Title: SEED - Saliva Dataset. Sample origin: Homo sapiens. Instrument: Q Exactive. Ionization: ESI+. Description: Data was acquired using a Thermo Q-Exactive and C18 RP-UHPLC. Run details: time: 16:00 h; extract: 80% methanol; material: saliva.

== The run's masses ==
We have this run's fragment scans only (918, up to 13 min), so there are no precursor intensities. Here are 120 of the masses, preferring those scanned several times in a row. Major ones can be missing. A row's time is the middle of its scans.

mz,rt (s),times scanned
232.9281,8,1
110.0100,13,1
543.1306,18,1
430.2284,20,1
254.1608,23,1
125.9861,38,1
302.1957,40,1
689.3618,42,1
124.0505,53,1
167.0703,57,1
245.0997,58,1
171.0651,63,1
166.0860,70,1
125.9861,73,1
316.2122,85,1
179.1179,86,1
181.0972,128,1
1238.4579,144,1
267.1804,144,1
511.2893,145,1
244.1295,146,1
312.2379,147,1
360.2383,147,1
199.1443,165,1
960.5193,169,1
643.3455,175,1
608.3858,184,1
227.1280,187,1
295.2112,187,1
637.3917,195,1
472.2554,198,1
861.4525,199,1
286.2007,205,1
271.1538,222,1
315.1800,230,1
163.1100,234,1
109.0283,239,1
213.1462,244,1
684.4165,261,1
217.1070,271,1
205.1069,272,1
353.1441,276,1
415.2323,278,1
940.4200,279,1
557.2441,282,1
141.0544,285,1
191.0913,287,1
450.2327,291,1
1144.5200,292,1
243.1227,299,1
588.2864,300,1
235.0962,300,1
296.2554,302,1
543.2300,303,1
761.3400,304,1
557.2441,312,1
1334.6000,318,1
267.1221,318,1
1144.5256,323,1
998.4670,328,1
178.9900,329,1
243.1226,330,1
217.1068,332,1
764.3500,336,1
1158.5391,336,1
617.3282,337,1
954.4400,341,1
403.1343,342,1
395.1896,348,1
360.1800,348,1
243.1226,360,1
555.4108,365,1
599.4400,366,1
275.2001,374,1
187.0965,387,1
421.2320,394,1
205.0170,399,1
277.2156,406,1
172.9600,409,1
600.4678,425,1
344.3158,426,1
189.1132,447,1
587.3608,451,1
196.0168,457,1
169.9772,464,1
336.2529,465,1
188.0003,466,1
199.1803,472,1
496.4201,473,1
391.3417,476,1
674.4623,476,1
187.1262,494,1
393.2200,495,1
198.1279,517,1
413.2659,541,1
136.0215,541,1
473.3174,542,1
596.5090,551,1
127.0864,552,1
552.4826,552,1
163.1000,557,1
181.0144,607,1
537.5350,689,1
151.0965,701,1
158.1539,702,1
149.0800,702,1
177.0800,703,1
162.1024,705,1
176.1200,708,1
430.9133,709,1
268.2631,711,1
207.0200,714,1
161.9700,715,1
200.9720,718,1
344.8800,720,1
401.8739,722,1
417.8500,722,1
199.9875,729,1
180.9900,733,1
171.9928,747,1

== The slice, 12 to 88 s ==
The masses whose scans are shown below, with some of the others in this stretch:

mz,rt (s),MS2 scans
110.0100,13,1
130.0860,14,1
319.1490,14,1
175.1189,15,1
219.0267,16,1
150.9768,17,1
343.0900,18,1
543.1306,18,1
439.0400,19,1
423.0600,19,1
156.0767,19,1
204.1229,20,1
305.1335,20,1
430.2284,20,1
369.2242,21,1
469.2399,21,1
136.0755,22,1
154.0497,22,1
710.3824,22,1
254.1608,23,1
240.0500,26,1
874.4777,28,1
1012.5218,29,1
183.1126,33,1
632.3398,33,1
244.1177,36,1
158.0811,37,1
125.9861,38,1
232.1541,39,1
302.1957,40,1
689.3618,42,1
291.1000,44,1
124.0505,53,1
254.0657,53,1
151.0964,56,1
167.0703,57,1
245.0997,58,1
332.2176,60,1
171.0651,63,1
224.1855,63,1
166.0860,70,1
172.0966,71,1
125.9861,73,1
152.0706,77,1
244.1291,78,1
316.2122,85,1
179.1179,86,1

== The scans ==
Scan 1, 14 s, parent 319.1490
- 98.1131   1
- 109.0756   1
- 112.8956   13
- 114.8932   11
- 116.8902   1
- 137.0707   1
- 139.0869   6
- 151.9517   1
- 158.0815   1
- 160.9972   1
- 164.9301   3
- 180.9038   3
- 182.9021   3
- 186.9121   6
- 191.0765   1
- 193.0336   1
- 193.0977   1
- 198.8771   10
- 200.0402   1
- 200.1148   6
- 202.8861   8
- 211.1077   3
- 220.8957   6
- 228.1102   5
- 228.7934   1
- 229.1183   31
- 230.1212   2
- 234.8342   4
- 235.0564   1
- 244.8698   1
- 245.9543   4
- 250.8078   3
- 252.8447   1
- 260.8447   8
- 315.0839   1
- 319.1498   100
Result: Losses from the precursor: C6H12O6 to 139.0869. By mass alone: 139.0869 C7H11N2O+.

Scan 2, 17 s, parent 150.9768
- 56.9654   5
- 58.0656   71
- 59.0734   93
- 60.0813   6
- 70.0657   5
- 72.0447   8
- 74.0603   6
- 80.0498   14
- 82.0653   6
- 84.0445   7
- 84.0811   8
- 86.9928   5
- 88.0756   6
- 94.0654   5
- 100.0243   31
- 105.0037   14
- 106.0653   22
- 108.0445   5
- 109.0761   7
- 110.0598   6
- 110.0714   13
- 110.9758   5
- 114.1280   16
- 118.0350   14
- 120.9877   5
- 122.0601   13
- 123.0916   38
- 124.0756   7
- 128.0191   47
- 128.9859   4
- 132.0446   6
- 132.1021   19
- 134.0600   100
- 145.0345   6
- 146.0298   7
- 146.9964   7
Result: Not annotated.

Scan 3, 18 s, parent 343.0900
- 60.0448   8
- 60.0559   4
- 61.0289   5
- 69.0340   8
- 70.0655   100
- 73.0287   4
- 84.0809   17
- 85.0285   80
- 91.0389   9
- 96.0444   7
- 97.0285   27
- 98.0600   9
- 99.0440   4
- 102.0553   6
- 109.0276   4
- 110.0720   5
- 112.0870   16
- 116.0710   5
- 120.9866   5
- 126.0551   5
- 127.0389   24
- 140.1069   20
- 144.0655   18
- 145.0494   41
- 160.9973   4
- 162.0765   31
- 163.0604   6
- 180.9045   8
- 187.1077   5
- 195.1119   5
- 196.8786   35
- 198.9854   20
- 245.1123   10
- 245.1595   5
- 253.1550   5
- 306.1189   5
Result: Tentatively Deoxyfructosazine, OCC(O)C(O)Cc1cnc(C(O)C(O)C(O)CO)cn1 or a related isomer (C12H20N2O7, [M+K]+). This ion alone may not settle the call.
Peaks: 60.0448 = C2H6NO+ | 61.0289 = C2H5O2+ | 69.0340 = C4H5O+ | 70.0655 = C4H8N+ | 73.0287 = C3H5O2+ | 84.0809 = C5H10N+ | 85.0285 = C4H5O2+ | 91.0389 = C3H7O3+ | 96.0444 = C5H6NO+ | 97.0285 = C5H5O2+ | 98.0600 = C5H8NO+ | 102.0553 = C4H8NO2+ | 116.0710 = C5H10NO2+ | 126.0551 = C6H8NO2+ | 127.0389 = C6H7O3+ | 140.1069 = C8H14NO+ | 144.0655 = C6H10NO3+ | 145.0494 = C6H9O4+ | 162.0765 = C6H12NO4+ | 163.0604 = C6H11O5+ | 187.1077 = C8H15N2O3+ | 195.1119 = C10H15N2O2+ | 245.1123 = C10H17N2O5+ loss of C2H3KO2

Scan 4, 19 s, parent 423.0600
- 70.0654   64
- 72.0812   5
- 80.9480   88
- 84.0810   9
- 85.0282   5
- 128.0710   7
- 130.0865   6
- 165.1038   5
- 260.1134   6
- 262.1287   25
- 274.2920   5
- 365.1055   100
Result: By mass alone: 130.0865 C6H12NO2+, 128.0710 C6H10NO2+, 85.0282 C4H5O2+, 84.0810 C5H10N+, 70.0654 C4H8N+.

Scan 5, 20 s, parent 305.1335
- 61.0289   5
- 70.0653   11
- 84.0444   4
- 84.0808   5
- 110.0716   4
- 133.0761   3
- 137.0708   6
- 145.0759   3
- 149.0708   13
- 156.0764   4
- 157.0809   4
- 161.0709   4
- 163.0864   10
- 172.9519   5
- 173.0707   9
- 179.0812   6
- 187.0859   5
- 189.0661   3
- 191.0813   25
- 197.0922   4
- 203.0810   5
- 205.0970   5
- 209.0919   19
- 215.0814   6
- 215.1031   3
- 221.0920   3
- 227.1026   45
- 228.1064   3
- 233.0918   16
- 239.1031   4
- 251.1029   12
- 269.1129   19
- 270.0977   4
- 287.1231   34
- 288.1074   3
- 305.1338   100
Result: Elutes with scan 3, and together they fit one molecule, C12H20N2O7, as [M+K]+ there and [M+H]+ here. [M+H]+ of C12H20N2O7; probably Deoxyfructosazine, OCC(O)C(O)Cc1cnc(C(O)C(O)C(O)CO)cn1 or a near isomer.
Structure candidates for C12H20N2O7 [M+H]+, most likely first: Deoxyfructosazine, OCC(O)C(O)Cc1cnc(C(O)C(O)C(O)CO)cn1: 11% | OCC(O)C(O)Cc1cncc(C(O)C(O)C(O)CO)n1: 11% | not listed: 78%
Peaks: 61.0289 = C2H5O2+ | 70.0653 = C4H8N+ | 84.0444 = C4H6NO+ | 84.0808 = C5H10N+ | 133.0761 = C8H9N2+ | 137.0708 = C7H9N2O+ | 145.0759 = C9H9N2+ | 149.0708 = C8H9N2O+ | 161.0709 = C9H9N2O+ | 163.0864 = C9H11N2O+ | 173.0707 = C10H9N2O+ | 179.0812 = C9H11N2O2+ | 187.0859 = C11H11N2O+ | 189.0661 = C10H9N2O2+ | 191.0813 = C10H11N2O2+ | 197.0922 = C9H13N2O3+ | 203.0810 = C11H11N2O2+ | 205.0970 = C11H13N2O2+ | 209.0919 = C10H13N2O3+ | 215.0814 = C12H11N2O2+ | 215.1031 = C9H15N2O4+ loss of C3H6O3 | 221.0920 = C11H13N2O3+ | 227.1026 = C10H15N2O4+ loss of C2H6O3 | 233.0918 = C12H13N2O3+ | 239.1031 = C11H15N2O4+ | 251.1029 = C12H15N2O4+ loss of 3 H2O | 269.1129 = C12H17N2O5+ loss of 2 H2O | 270.0977 = C12H16NO6+ loss of H2O + NH3 | 287.1231 = C12H19N2O6+ loss of H2O | 288.1074 = C12H18NO7+ loss of NH3 | 305.1338 = C12H21N2O7+ (precursor)

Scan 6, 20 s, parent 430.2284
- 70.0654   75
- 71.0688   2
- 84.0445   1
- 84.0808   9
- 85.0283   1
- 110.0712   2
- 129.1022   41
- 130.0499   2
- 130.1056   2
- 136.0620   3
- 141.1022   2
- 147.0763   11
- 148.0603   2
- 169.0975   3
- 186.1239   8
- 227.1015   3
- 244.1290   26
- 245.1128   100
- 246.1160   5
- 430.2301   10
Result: Likely formula C18H31N5O7 ([M+H]+, ion C18H32N5O7+).
Structure candidates for C18H31N5O7 [M+H]+, most likely first: NCCCCC(NC(=O)CN)C(=O)N1CCCC1C(=O)NC(CCC(=O)O)C(=O)O (in silico): 19% | not listed: 81%
Peaks: 70.0654 = C4H8N+ | 84.0808 = C5H10N+ | 129.1022 = C6H13N2O+ | 147.0763 = C5H11N2O3+ | 186.1239 = C8H16N3O2+ | 244.1290 = C10H18N3O4+ | 245.1128 = C10H17N2O5+ | 430.2301 = C18H32N5O7+ (precursor)

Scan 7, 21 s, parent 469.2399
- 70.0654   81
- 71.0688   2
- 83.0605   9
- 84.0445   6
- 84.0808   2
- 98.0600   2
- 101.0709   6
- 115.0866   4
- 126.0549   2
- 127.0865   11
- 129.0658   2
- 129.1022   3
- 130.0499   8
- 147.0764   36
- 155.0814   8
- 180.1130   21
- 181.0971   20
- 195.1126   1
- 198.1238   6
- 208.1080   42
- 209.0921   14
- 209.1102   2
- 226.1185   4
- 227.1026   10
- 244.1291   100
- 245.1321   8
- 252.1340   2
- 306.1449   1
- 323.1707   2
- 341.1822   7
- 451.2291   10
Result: Likely formula C20H32N6O7 ([M+H]+, ion C20H33N6O7+).
Structure candidates for C20H32N6O7 [M+H]+, most likely first: NC(=O)CCC(N)C(=O)N1CCCC1C(=O)N1CCCC1C(=O)NC(CCC(N)=O)C(=O)O (in silico): 22% | not listed: 78%
Peaks: 70.0654 = C4H8N+ | 83.0605 = C4H7N2+ | 84.0445 = C4H6NO+ | 101.0709 = C4H9N2O+ | 127.0865 = C6H11N2O+ | 130.0499 = C5H8NO3+ | 147.0764 = C5H11N2O3+ | 155.0814 = C7H11N2O2+ | 180.1130 = C9H14N3O+ | 181.0971 = C9H13N2O2+ | 198.1238 = C9H16N3O2+ | 208.1080 = C10H14N3O2+ | 209.0921 = C10H13N2O3+ | 227.1026 = C10H15N2O4+ | 244.1291 = C10H18N3O4+ | 341.1822 = C15H25N4O5+ | 451.2291 = C20H31N6O6+ loss of H2O

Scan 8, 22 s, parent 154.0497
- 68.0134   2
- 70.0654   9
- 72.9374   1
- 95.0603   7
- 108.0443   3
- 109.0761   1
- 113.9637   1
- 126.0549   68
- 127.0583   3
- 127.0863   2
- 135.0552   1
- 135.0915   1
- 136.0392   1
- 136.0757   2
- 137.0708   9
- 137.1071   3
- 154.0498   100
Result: The ion is C7H8NO3+. May be an in-source fragment.
Peaks: 70.0654 = C4H8N+ loss of C3O3 | 108.0443 = C6H6NO+ loss of CH2O2 | 126.0549 = C6H8NO2+ loss of CO | 154.0498 = C7H8NO3+ (precursor)

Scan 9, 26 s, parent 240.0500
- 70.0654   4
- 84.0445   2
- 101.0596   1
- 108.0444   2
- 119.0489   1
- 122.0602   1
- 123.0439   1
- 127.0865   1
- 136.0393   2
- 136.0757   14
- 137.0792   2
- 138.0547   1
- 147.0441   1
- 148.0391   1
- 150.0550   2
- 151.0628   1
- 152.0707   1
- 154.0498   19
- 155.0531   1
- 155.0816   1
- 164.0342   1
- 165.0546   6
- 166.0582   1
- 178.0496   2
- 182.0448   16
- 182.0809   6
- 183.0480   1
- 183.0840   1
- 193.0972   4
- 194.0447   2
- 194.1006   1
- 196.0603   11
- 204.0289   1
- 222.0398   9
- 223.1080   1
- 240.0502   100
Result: Likely formula C10H9NO6 ([M+H]+, ion C10H10NO6+).
Peaks: 84.0445 = C4H6NO+ | 108.0444 = C6H6NO+ | 119.0489 = C8H7O+ | 122.0602 = C7H8NO+ | 123.0439 = C7H7O2+ | 136.0393 = C7H6NO2+ | 138.0547 = C7H8NO2+ | 147.0441 = C9H7O2+ loss of CH3NO4 | 150.0550 = C8H8NO2+ loss of C2H2O4 | 152.0707 = C8H10NO2+ loss of C2O4 | 154.0498 = C7H8NO3+ loss of C3H2O3 | 164.0342 = C8H6NO3+ loss of C2H4O3 | 165.0546 = C9H9O3+ loss of CHNO3 | 178.0496 = C9H8NO3+ loss of CH2O3 | 182.0448 = C8H8NO4+ loss of C2H2O2 | 194.0447 = C9H8NO4+ loss of CH2O2 | 196.0603 = C9H10NO4+ loss of CO2 | 204.0289 = C10H6NO4+ loss of 2 H2O | 222.0398 = C10H8NO5+ loss of H2O | 240.0502 = C10H10NO6+ (precursor)

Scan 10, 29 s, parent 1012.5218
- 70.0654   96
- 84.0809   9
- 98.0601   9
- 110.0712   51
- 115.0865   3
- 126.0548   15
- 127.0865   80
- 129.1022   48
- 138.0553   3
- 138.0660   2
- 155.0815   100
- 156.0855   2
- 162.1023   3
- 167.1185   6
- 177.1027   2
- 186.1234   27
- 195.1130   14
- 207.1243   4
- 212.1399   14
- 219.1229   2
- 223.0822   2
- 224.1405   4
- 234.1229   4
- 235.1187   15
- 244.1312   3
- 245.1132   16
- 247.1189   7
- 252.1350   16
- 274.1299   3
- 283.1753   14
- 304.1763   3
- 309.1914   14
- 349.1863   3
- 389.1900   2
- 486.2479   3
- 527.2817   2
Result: The ion is C46H70N13O13+.
Peaks: 70.0654 = C4H8N+ | 84.0809 = C5H10N+ | 98.0601 = C5H8NO+ | 110.0712 = C5H8N3+ | 126.0548 = C6H8NO2+ | 127.0865 = C6H11N2O+ | 129.1022 = C6H13N2O+ | 155.0815 = C7H11N2O2+ | 167.1185 = C9H15N2O+ | 186.1234 = C8H16N3O2+ | 195.1130 = C10H15N2O2+ | 212.1399 = C10H18N3O2+ | 245.1132 = C10H17N2O5+ | 252.1350 = C12H18N3O3+

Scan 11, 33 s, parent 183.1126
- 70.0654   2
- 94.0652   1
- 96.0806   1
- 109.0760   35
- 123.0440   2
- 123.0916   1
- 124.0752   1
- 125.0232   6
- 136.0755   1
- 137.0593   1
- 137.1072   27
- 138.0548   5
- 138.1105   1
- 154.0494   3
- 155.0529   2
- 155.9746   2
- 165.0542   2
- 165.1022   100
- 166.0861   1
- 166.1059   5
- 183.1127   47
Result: Likely formula C9H14N2O2 ([M+H]+, ion C9H15N2O2+).
Peaks: 109.0760 = C6H9N2+ loss of C3H6O2 | 137.1072 = C8H13N2+ loss of CH2O2 | 138.0548 = C7H8NO2+ loss of C2H7N | 165.1022 = C9H13N2O+ loss of H2O | 183.1127 = C9H15N2O2+ (precursor)

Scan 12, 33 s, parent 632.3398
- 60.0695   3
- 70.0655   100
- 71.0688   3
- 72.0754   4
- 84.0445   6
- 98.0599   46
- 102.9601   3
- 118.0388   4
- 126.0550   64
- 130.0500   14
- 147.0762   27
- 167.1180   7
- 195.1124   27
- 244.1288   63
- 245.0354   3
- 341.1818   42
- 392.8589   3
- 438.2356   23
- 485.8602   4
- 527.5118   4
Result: Likely formula C30H45N7O8 ([M+H]+, ion C30H46N7O8+).
Structure candidates for C30H45N7O8 [M+H]+, most likely first: NC(=O)CCC(NC(=O)C1CCCN1C(=O)C1CCCN1C(=O)C1CCCN1C(=O)C1CCCN1C(=O)C1CCCN1)C(=O)O (in silico): 19% | not listed: 81%
Peaks: 70.0655 = C4H8N+ | 84.0445 = C4H6NO+ | 98.0599 = C5H8NO+ | 126.0550 = C6H8NO2+ | 130.0500 = C5H8NO3+ | 147.0762 = C5H11N2O3+ | 167.1180 = C9H15N2O+ | 195.1124 = C10H15N2O2+ | 244.1288 = C10H18N3O4+ | 341.1818 = C15H25N4O5+ | 438.2356 = C20H32N5O6+

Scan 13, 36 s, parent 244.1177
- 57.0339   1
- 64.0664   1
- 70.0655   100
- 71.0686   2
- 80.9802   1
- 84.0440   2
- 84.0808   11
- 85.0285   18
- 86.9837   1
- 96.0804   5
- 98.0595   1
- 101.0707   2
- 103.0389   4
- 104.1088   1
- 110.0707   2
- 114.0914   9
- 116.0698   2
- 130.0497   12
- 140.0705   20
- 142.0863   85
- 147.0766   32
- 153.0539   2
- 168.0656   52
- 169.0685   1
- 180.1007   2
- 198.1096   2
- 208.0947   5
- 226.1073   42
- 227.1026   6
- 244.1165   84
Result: The ion is C11H18NO5+.
Peaks: 70.0655 = C4H8N+ | 84.0808 = C5H10N+ | 85.0285 = C4H5O2+ | 96.0804 = C6H10N+ | 114.0914 = C6H12NO+ | 130.0497 = C5H8NO3+ | 140.0705 = C7H10NO2+ | 142.0863 = C7H12NO2+ | 168.0656 = C8H10NO3+ loss of C3H8O2 | 226.1073 = C11H16NO4+ loss of H2O | 244.1165 = C11H18NO5+ (precursor)

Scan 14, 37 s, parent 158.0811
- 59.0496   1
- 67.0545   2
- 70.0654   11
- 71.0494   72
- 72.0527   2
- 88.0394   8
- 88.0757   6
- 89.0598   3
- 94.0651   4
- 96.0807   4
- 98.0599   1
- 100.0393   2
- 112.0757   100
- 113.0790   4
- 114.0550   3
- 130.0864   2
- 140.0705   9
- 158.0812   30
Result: Likely formula C7H11NO3 ([M+H]+, ion C7H12NO3+).
Peaks: 70.0654 = C4H8N+ loss of C3H4O3 | 71.0494 = C4H7O+ loss of C3H5NO2 | 88.0394 = C3H6NO2+ loss of C4H6O | 88.0757 = C4H10NO+ loss of C3H2O2 | 94.0651 = C6H8N+ loss of CH2O2 + H2O | 112.0757 = C6H10NO+ loss of CH2O2 | 140.0705 = C7H10NO2+ loss of H2O | 158.0812 = C7H12NO3+ (precursor)

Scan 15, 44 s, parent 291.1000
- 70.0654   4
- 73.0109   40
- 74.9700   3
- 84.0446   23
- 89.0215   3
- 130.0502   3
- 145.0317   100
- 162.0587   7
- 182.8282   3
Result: [M+H]+ of Glutamyl-S-allylcysteine (C11H18N2O5S); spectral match. C=CCSCC(NC(=O)CCC(N)C(=O)O)C(=O)O.
Peaks: 73.0109 = C3H5S+ | 84.0446 = C4H6NO+ | 130.0502 = C5H8NO3+ from *C(=O)CCC(N)C(=O)O | 145.0317 = C6H9O2S+ from *C(CSCC=C)C(=O)O | 162.0587 = C6H12NO2S+ from *NC(CSCC=C)C(=O)O

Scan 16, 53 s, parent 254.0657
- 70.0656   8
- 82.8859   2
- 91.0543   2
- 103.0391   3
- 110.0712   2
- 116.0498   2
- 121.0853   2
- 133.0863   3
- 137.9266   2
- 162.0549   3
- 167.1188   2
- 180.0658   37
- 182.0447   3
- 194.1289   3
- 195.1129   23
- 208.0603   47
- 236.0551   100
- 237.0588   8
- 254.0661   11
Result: Likely formula C11H11NO6 ([M+H]+, ion C11H12NO6+).
Peaks: 70.0656 = C4H8N+ | 180.0658 = C9H10NO3+ loss of C2H2O3 | 208.0603 = C10H10NO4+ loss of CH2O2 | 236.0551 = C11H10NO5+ loss of H2O | 254.0661 = C11H12NO6+ (precursor)

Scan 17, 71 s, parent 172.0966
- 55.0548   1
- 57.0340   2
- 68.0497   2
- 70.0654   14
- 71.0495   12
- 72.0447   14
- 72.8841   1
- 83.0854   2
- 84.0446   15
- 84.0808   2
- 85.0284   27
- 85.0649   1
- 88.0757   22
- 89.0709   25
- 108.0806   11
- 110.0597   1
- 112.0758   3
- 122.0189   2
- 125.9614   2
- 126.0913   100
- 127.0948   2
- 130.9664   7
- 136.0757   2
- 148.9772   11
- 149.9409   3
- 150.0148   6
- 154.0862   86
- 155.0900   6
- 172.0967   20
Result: The ion is C8H14NO3+.
Peaks: 70.0654 = C4H8N+ | 71.0495 = C4H7O+ | 72.0447 = C3H6NO+ | 84.0446 = C4H6NO+ loss of C4H8O2 | 85.0284 = C4H5O2+ loss of C4H9NO | 88.0757 = C4H10NO+ loss of C4H4O2 | 108.0806 = C7H10N+ loss of CH2O2 + H2O | 126.0913 = C7H12NO+ loss of CH2O2 | 154.0862 = C8H12NO2+ loss of H2O | 172.0967 = C8H14NO3+ (precursor)

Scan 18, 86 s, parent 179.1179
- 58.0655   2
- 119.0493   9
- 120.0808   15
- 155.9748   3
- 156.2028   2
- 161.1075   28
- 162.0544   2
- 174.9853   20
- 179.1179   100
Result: The ion is C10H15N2O+.
Peaks: 58.0655 = C3H8N+ | 119.0493 = C8H7O+ loss of C2H8N2 | 120.0808 = C8H10N+ loss of C2H5NO | 161.1075 = C10H13N2+ loss of H2O | 179.1179 = C10H15N2O+ (precursor)

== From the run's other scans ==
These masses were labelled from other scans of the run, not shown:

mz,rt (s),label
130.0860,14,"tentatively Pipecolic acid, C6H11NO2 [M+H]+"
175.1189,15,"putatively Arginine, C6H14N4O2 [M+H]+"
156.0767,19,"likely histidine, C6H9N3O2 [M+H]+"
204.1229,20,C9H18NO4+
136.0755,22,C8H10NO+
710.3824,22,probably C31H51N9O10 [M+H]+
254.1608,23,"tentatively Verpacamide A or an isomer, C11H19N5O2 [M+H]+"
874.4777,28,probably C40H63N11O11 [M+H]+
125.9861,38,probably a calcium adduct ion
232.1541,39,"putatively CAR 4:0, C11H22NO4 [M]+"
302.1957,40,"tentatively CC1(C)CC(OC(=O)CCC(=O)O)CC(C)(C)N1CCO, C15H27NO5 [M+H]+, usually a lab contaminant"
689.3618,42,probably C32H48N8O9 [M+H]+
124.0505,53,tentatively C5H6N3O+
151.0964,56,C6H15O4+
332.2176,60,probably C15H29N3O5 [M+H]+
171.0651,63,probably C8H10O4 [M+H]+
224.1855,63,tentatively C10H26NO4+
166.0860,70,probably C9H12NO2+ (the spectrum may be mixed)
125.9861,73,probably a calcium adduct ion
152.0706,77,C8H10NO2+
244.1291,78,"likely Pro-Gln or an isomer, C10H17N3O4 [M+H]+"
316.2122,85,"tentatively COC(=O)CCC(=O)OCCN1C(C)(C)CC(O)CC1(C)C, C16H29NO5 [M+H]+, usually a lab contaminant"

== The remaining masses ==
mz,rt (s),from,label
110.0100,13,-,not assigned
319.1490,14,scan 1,not assigned
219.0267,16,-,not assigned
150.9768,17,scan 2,not assigned
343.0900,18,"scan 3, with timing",probably [M+K]+ of the molecule that gives 305.1335 (likely Deoxyfructosazine or an isomer)
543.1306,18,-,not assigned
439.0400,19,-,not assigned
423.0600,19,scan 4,not assigned
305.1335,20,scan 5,"likely Deoxyfructosazine or an isomer, C12H20N2O7 [M+H]+"
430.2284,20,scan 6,probably C18H31N5O7 [M+H]+
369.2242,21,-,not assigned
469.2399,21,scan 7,probably C20H32N6O7 [M+H]+
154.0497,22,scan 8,C7H8NO3+
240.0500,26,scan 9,probably C10H9NO6 [M+H]+
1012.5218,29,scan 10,C46H70N13O13+
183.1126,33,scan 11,probably C9H14N2O2 [M+H]+
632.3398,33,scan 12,probably C30H45N7O8 [M+H]+
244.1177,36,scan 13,C11H18NO5+
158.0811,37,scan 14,probably C7H11NO3 [M+H]+
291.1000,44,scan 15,"putatively Glutamyl-S-allylcysteine, C11H18N2O5S [M+H]+"
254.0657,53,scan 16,probably C11H11NO6 [M+H]+
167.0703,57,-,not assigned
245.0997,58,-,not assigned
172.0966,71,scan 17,C8H14NO3+
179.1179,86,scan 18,C10H15N2O+

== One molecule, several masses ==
- At 20 s, 2 masses probably come from one molecule, likely Deoxyfructosazine or an isomer (C12H20N2O7): 305.1335 [M+H]+ and 343.0900 [M+K]+.